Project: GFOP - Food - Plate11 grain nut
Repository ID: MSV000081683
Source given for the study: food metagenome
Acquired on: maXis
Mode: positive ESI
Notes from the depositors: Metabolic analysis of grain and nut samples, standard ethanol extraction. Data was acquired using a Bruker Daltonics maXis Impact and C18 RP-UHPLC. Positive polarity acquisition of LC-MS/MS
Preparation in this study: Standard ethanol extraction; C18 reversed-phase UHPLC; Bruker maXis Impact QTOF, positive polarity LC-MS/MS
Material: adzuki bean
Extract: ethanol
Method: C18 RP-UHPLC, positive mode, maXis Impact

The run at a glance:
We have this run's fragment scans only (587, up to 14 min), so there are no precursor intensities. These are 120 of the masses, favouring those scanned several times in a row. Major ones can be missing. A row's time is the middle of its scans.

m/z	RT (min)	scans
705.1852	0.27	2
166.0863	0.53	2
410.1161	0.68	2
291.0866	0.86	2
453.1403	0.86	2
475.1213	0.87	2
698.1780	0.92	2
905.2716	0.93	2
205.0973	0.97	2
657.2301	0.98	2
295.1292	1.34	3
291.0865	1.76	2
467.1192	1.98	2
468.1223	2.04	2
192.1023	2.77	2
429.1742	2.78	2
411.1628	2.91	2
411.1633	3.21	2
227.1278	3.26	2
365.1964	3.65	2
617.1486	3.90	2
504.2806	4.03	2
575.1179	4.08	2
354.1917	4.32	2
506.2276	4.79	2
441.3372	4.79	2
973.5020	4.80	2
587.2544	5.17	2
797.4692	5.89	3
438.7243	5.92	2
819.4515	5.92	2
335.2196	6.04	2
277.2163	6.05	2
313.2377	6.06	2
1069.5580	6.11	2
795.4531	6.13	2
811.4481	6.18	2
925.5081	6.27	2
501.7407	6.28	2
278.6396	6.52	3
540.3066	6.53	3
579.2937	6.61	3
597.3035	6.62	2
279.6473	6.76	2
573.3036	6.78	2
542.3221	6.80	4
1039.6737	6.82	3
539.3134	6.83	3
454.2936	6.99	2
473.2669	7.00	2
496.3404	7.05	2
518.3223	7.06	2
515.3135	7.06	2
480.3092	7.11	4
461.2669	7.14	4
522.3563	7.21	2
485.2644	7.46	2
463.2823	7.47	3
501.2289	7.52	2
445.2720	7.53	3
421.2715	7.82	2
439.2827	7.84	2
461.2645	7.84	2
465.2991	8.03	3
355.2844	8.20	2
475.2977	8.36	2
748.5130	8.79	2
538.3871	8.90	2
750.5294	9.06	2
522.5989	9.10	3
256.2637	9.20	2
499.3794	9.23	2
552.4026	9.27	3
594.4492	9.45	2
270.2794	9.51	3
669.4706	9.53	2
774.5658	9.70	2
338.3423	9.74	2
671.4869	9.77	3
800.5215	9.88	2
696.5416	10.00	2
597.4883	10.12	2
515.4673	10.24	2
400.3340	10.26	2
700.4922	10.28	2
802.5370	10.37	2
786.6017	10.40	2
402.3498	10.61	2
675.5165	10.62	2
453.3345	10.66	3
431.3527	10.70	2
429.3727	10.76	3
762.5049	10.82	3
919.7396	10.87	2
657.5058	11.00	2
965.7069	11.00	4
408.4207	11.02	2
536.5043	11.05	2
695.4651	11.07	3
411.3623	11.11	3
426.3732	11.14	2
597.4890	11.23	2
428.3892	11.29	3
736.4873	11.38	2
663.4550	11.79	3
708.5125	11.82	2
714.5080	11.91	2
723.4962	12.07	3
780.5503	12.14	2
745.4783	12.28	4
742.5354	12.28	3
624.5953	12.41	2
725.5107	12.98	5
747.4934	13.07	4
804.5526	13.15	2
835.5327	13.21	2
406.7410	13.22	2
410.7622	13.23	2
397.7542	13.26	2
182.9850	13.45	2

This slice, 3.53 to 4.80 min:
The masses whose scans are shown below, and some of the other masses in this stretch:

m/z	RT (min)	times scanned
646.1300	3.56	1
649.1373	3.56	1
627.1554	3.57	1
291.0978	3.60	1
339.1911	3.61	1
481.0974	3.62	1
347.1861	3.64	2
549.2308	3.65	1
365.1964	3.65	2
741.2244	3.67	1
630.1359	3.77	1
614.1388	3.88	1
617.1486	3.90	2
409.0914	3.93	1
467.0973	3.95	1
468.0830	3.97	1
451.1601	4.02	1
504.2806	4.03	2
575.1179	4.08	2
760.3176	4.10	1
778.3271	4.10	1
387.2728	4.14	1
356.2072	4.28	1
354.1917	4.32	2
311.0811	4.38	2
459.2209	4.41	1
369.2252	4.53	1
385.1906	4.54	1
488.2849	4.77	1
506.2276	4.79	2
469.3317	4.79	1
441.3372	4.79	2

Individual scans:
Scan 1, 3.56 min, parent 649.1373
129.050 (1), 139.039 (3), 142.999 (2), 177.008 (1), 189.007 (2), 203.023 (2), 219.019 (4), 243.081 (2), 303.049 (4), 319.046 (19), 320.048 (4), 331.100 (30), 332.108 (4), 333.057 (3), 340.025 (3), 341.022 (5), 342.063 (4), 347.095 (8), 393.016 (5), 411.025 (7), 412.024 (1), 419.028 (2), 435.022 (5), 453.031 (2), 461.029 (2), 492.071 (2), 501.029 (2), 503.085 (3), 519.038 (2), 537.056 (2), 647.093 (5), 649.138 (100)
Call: Likely myricetin-3-rutinoside, CC1OC(OCC2OC(Oc3c(-c4cc(O)c(O)c(O)c4)oc4cc(O)cc(O)c4c3=O)C(O)C(O)C2O)C(O)C(O)C1O or a close isomer (C27H30O17, [M+Na]+).
Ranked candidates for C27H30O17 [M+Na]+:
  myricetin-3-rutinoside, CC1OC(OCC2OC(Oc3c(-c4cc(O)c(O)c(O)c4)oc4cc(O)cc(O)c4c3=O)C(O)C(O)C2O)C(O)C(O)C1O, p=26%
  CC1OC(OCC2OC(Oc3cc(O)c4c(=O)c(O)c(-c5cc(O)c(O)c(O)c5)oc4c3)C(O)C(O)C2O)C(O)C(O)C1O, p=7%
  none of these, p=67%
Assigned peaks:
  139.039 C7H7O3+
  243.081 C18H11O+
  303.049 C15H11O7+
  319.046 C15H11O8+
  331.100 C12H20NaO9+
  347.095 C12H20NaO10+
  453.031 C18H13O14+ (loss of C9H17NaO3)
  501.029 C20H14NaO14+ (loss of C7H16O3)
  519.038 C20H16NaO15+ (loss of C7H14O2)
  649.138 C27H30NaO17+ (precursor)

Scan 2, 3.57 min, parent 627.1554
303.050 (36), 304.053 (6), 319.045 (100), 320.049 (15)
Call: Appears at about the same time as scan 1, and the two masses fit one molecule, C27H30O17, as [M+Na]+ there and [M+H]+ here. The ion is then C27H31O17+.
Assigned peaks:
  303.050 C15H11O7+
  319.045 C15H11O8+

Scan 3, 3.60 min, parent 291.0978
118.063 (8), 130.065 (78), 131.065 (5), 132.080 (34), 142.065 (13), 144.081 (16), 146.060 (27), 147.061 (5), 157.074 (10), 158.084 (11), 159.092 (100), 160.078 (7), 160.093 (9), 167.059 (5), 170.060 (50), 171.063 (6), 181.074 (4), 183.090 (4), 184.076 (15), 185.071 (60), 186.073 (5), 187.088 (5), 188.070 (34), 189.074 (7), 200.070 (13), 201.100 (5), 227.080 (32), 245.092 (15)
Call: Tentatively Malonyltryptophan, O=C(O)CC(=O)NC(Cc1c[nH]c2ccccc12)C(=O)O (C14H14N2O5, [M+H]+).
Ranked candidates for C14H14N2O5 [M+H]+:
  Malonyltryptophan, O=C(O)CC(=O)NC(Cc1c[nH]c2ccccc12)C(=O)O, p=67%
  none of these, p=33%
Assigned peaks:
  130.065 C9H8N+ (loss of C5H7NO5)
  132.080 C9H10N+ (loss of C5H5NO5)
  142.065 C10H8N+ (loss of C4H7NO5)
  144.081 C10H10N+ (loss of C4H5NO5)
  146.060 C9H8NO+ (loss of C5H7NO4)
  158.084 C10H10N2+•
  159.092 C10H11N2+ (loss of C4H4O5)
  170.060 C11H8NO+ (loss of C3H7NO4)
  184.076 C12H10NO+ (loss of C2H5NO4)
  185.071 C11H9N2O+ (loss of C3H6O4)
  188.070 C11H10NO2+ (loss of C3H5NO3)
  200.070 C12H10NO2+ (loss of C2H5NO3)
  245.092 C13H13N2O3+ (loss of CH2O2)

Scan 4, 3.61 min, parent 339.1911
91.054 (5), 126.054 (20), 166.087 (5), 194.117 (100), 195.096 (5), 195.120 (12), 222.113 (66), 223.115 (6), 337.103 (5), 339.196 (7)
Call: Tentative formulas, best first: C17H27N2O5+ 0.12.

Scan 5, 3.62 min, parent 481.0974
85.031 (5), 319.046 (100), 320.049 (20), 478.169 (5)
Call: Ion formula C21H21O13+; adduct and structure open. A better scan would help confirm this.

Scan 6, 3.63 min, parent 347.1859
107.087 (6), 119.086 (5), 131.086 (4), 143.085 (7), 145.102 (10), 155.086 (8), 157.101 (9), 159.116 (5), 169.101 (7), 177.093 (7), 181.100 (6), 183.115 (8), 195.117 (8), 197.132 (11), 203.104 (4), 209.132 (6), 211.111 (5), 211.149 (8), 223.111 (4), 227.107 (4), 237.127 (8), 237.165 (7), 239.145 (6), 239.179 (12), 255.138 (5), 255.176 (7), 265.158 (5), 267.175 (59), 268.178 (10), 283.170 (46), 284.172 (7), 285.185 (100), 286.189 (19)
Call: Ion formula C20H27O5+; adduct and structure open.
Assigned peaks:
  119.086 C9H11+
  131.086 C10H11+
  143.085 C11H11+
  145.102 C11H13+
  155.086 C12H11+ (loss of C8H16O5)
  157.101 C12H13+ (loss of C8H14O5)
  159.116 C12H15+ (loss of C8H12O5)
  169.101 C13H13+ (loss of C7H14O5)
  181.100 C14H13+ (loss of C6H14O5)
  195.117 C15H15+ (loss of C5H12O5)
  197.132 C15H17+ (loss of C5H10O5)
  209.132 C16H17+ (loss of C4H10O5)
  211.149 C16H19+ (loss of C4H8O5)
  227.107 C15H15O2+ (loss of C5H12O3)
  237.127 C17H17O+
  239.179 C18H23+ (loss of C2H4O5)
  255.138 C17H19O2+ (loss of C3H8O3)
  265.158 C19H21O+
  267.175 C19H23O+ (loss of CH4O4)
  283.170 C19H23O2+ (loss of CH2O2 + H2O)
  285.185 C19H25O2+ (loss of CH2O3)

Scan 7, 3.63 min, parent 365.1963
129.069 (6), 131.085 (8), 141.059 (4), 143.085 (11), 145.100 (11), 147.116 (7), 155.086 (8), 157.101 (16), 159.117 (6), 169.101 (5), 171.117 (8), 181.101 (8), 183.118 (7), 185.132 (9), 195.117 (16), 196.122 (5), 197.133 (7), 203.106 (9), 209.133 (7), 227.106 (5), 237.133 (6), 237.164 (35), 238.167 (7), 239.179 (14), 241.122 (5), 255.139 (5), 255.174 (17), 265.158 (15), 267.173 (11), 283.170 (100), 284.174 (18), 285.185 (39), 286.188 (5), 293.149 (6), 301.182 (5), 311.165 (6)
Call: Ion C20H29O6+, likely [M+H]+ of C20H28O6; structure open.
Assigned peaks:
  129.069 C10H9+
  131.085 C10H11+
  143.085 C11H11+
  147.116 C11H15+
  155.086 C12H11+
  157.101 C12H13+
  159.117 C12H15+
  169.101 C13H13+ (loss of C7H16O6)
  171.117 C13H15+ (loss of C7H14O6)
  181.101 C14H13+
  185.132 C14H17+ (loss of C6H12O6)
  195.117 C15H15+
  197.133 C15H17+ (loss of C5H12O6)
  203.106 C13H15O2+ (loss of C7H14O4)
  237.133 C10H21O6+ (loss of C10H8)
  237.164 C18H21+
  239.179 C18H23+ (loss of C2H6O6)
  255.174 C18H23O+ (loss of C2H6O5)
  265.158 C19H21O+
  267.173 C19H23O+
  283.170 C19H23O2+
  285.185 C19H25O2+ (loss of CH4O4)
  311.165 C20H23O3+ (loss of 3 H2O)

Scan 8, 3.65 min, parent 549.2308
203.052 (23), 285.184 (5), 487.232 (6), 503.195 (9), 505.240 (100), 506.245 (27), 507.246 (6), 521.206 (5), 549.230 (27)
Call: Ion C26H38NaO11+, likely [M+Na]+ of C26H38O11; structure open.
Assigned peaks:
  203.052 C6H12NaO6+
  285.184 C19H25O2+
  505.240 C25H38NaO9+ (loss of CO2)
  549.230 C26H38NaO11+ (precursor)

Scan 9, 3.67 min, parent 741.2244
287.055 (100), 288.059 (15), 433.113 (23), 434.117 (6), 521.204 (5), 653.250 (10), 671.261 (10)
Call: [M+H]+ of Kaempferol-3-O-robinoside-7-O-rhamnoside (C33H40O19); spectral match. CC1OC(OCC2OC(Oc3c(-c4ccc(O)cc4)oc4cc(OC5OC(C)C(O)C(O)C5O)cc(O)c4c3=O)C(O)C(O)C2O)C(O)C(O)C1O Regioisomers cannot be ruled out by MS2.
Assigned peaks:
  287.055 C15H11O6+
  433.113 C21H21O10+

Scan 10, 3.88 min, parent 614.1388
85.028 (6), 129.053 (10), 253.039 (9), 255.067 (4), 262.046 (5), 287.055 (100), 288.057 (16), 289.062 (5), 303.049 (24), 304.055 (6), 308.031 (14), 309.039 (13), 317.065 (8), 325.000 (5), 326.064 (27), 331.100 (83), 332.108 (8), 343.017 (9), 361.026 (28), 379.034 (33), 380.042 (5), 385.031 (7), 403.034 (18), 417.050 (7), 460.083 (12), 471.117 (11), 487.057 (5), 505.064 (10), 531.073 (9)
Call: Fragments with one fitting formula: 85.028 C4H5O2+.

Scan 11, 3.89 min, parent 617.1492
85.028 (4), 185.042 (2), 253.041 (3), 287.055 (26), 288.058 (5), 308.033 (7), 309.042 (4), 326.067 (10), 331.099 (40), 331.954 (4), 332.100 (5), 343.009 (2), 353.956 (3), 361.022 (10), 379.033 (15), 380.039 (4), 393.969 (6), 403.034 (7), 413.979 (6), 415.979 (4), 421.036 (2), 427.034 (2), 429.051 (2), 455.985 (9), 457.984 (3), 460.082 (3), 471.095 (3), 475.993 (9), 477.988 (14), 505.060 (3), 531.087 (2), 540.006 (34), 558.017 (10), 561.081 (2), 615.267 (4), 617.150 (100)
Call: Ion C27H30NaO15+, likely [M+Na]+ of C27H30O15; structure open.

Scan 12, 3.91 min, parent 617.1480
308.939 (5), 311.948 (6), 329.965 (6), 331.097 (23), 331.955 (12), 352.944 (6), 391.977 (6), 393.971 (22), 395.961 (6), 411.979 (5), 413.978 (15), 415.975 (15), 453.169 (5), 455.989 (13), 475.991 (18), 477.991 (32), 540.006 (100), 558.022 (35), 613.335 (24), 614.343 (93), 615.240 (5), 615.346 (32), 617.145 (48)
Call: Best ion formula, uncertain: C27H30NaO15+. A better scan would help confirm this. Much of the strong signal is not assigned to this ion.

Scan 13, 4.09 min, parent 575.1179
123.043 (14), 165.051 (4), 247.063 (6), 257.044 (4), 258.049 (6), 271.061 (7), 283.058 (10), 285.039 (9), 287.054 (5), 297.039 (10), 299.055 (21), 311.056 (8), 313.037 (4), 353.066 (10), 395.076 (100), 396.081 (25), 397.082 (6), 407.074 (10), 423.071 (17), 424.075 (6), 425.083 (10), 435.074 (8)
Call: Tentatively O=C1Oc2cc(O)c3c(c2C12c1c(O)cc(O)cc1OC2c1ccc(O)c(O)c1)OC(c1ccc(O)c(O)c1)C(O)C3 (C30H22O12, [M+H]+).
Ranked candidates for C30H22O12 [M+H]+:
  O=C1Oc2cc(O)c3c(c2C12c1c(O)cc(O)cc1OC2c1ccc(O)c(O)c1)OC(c1ccc(O)c(O)c1)C(O)C3, p=56%
  O=C1Oc2c3c(cc(O)c2C12c1c(O)cc(O)cc1OC2c1ccc(O)c(O)c1)OC(c1ccc(O)c(O)c1)C(O)C3, p=7%
  O=C1C2c3c(O)cc(O)cc3OC1(c1ccc(O)c(O)c1)Oc1cc(O)c3c(c12)OC(c1ccc(O)c(O)c1)C(O)C3 (in silico), p=3%
  none of these, p=34%
Assigned peaks:
  257.044 C14H9O5+
  271.061 C15H11O5+
  285.039 C15H9O6+
  287.054 C15H11O6+
  297.039 C16H9O6+
  299.055 C16H11O6+
  353.066 C19H13O7+
  395.076 C21H15O8+ (loss of C9H8O4)
  423.071 C22H15O9+ (loss of C8H8O3)

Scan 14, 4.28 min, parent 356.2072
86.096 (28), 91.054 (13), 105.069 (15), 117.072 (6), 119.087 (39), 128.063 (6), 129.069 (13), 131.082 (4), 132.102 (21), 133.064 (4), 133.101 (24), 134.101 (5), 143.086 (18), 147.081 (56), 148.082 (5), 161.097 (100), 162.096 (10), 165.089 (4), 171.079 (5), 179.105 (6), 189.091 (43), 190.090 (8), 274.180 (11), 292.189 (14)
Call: Ion C18H30NO6+, likely [M+H]+ of C18H29NO6; structure open. Class: Carboxylic acids and derivatives.
Assigned peaks:
  86.096 C5H12N+
  91.054 C7H7+
  105.069 C8H9+
  132.102 C6H14NO2+
  133.064 C9H9O+
  133.101 C10H13+
  143.086 C11H11+
  147.081 C10H11O+
  161.097 C11H13O+ (loss of C7H17NO5)
  189.091 C12H13O2+
  274.180 C17H24NO2+

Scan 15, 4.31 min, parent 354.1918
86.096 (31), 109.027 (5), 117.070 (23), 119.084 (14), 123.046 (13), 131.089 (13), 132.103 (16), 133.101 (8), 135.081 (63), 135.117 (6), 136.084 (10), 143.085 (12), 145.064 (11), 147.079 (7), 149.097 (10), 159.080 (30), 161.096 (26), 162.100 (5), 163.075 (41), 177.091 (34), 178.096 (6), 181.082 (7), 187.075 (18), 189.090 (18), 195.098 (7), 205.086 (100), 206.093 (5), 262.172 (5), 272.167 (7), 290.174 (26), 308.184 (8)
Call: Ion C18H28NO6+, likely [M+H]+ of C18H27NO6; structure open.
Assigned peaks:
  86.096 C5H12N+
  117.070 C9H9+
  133.101 C10H13+
  135.081 C9H11O+
  135.117 C10H15+
  143.085 C11H11+
  149.097 C10H13O+
  159.080 C11H11O+ (loss of C7H17NO5)
  161.096 C11H13O+ (loss of C7H15NO5)
  163.075 C10H11O2+ (loss of C8H17NO4)
  177.091 C11H13O2+ (loss of C7H15NO4)
  187.075 C12H11O2+
  189.090 C12H13O2+ (loss of C6H15NO4)
  205.086 C12H13O3+ (loss of C6H15NO3)
  290.174 C17H24NO3+ (loss of CH2O2 + H2O)

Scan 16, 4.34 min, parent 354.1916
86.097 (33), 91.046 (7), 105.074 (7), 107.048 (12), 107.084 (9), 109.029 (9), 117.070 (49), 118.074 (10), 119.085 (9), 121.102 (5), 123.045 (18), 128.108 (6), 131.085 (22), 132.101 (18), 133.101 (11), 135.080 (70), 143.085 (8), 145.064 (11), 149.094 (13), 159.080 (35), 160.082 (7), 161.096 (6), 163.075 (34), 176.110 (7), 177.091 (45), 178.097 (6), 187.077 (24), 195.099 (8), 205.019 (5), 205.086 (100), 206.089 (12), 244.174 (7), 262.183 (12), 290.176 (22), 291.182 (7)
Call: Ion C18H28NO6+, likely [M+H]+ of C18H27NO6; structure open. Class: Carboxylic acids and derivatives.
Assigned peaks:
  86.097 C5H12N+
  107.048 C7H7O+
  109.029 C6H5O2+
  117.070 C9H9+
  119.085 C9H11+
  121.102 C9H13+
  131.085 C10H11+
  133.101 C10H13+
  135.080 C9H11O+
  143.085 C11H11+
  145.064 C10H9O+
  159.080 C11H11O+ (loss of C7H17NO5)
  161.096 C11H13O+ (loss of C7H15NO5)
  163.075 C10H11O2+ (loss of C8H17NO4)
  177.091 C11H13O2+ (loss of C7H15NO4)
  205.086 C12H13O3+ (loss of C6H15NO3)
  290.176 C17H24NO3+ (loss of CH2O2 + H2O)

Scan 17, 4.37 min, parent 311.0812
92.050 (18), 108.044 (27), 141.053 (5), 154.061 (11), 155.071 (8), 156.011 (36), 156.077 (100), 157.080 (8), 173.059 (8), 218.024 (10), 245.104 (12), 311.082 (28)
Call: Likely Sulfadimethoxine, COc1cc(NS(=O)(=O)c2ccc(N)cc2)nc(OC)n1 (C12H14N4O4S, [M+H]+).
Ranked candidates for C12H14N4O4S [M+H]+:
  Sulfadimethoxine, COc1cc(NS(=O)(=O)c2ccc(N)cc2)nc(OC)n1, p=79%
  sulphamoprine, COc1cc(OC)nc(NS(=O)(=O)c2ccc(N)cc2)n1, p=9%
  Sulfadoxine, COc1ncnc(NS(=O)(=O)c2ccc(N)cc2)c1OC, p=5%
  none of these, p=7%
Assigned peaks:
  92.050 C6H6N+
  108.044 C6H6NO+
  154.061 C6H8N3O2+ (loss of C6H7NO2S)
  155.071 C8H11O3+ (loss of C4H4N4OS)
  156.011 C6H6NO2S+ (loss of C6H9N3O2)
  156.077 C6H10N3O2+ (loss of C6H5NO2S)
  218.024 C6H8N3O4S+ (loss of C6H7N)
  245.104 C12H13N4O2+ (loss of H2O2S)
  311.082 C12H15N4O4S+ (precursor)

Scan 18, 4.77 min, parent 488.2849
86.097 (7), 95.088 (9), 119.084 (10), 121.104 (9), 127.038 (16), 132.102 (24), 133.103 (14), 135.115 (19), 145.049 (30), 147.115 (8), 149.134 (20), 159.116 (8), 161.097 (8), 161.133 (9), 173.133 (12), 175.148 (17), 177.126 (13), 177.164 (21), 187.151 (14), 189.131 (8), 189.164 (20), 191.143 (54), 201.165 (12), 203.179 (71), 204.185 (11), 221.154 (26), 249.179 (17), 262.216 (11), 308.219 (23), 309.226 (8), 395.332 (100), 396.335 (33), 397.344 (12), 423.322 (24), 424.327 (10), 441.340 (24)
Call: Fragments with one fitting formula: 173.133 C13H17+, 145.049 C6H9O4+, 132.102 C6H14NO2+, 86.097 C5H12N+.

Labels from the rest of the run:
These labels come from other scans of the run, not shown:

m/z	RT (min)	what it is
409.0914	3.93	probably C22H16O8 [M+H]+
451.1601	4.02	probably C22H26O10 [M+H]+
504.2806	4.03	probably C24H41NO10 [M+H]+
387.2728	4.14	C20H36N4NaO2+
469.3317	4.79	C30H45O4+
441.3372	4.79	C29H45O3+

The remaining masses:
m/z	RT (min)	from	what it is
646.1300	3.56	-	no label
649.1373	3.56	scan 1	likely myricetin-3-rutinoside or an isomer, C27H30O17 [M+Na]+
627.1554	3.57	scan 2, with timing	probably [M+H]+ of the molecule that gives 649.1373 (likely myricetin-3-rutinoside or an isomer)
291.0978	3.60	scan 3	tentatively Malonyltryptophan, C14H14N2O5 [M+H]+
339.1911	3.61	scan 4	no label
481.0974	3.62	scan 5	probably C21H21O13+
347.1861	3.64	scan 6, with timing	probably [M+H-H2O]+ of the molecule that gives 365.1964 (C20H28O6)
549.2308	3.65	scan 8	probably C26H38O11 [M+Na]+
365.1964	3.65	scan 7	probably C20H28O6 [M+H]+
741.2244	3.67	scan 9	putatively Kaempferol-3-O-robinoside-7-O-rhamnoside or an isomer, C33H40O19 [M+H]+
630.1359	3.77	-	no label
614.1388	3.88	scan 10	no label
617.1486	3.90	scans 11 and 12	probably C27H30O15 [M+Na]+
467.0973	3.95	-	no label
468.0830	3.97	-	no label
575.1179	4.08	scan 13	tentatively O=C1Oc2cc(O)c3c(c2C12c1c(O)cc(O)cc1OC2c1ccc(O)c(O)c1)OC(c1ccc(O)c(O)c1)C(O)C3, C30H22O12 [M+H]+
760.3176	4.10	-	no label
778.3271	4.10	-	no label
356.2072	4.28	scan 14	probably C18H29NO6 [M+H]+
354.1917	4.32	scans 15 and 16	probably C18H27NO6 [M+H]+
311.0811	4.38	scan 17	likely Sulfadimethoxine, C12H14N4O4S [M+H]+, often an added standard
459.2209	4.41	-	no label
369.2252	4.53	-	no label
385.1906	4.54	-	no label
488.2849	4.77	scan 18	no label
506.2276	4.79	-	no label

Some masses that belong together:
- At 3.56 min, 2 masses probably come from one molecule, likely myricetin-3-rutinoside or an isomer (C27H30O17): 649.1373 [M+Na]+ and 627.1554 [M+H]+.
- At 3.65 min, 2 masses probably come from one molecule, C20H28O6: 365.1964 [M+H]+ and 347.1861 [M+H-H2O]+.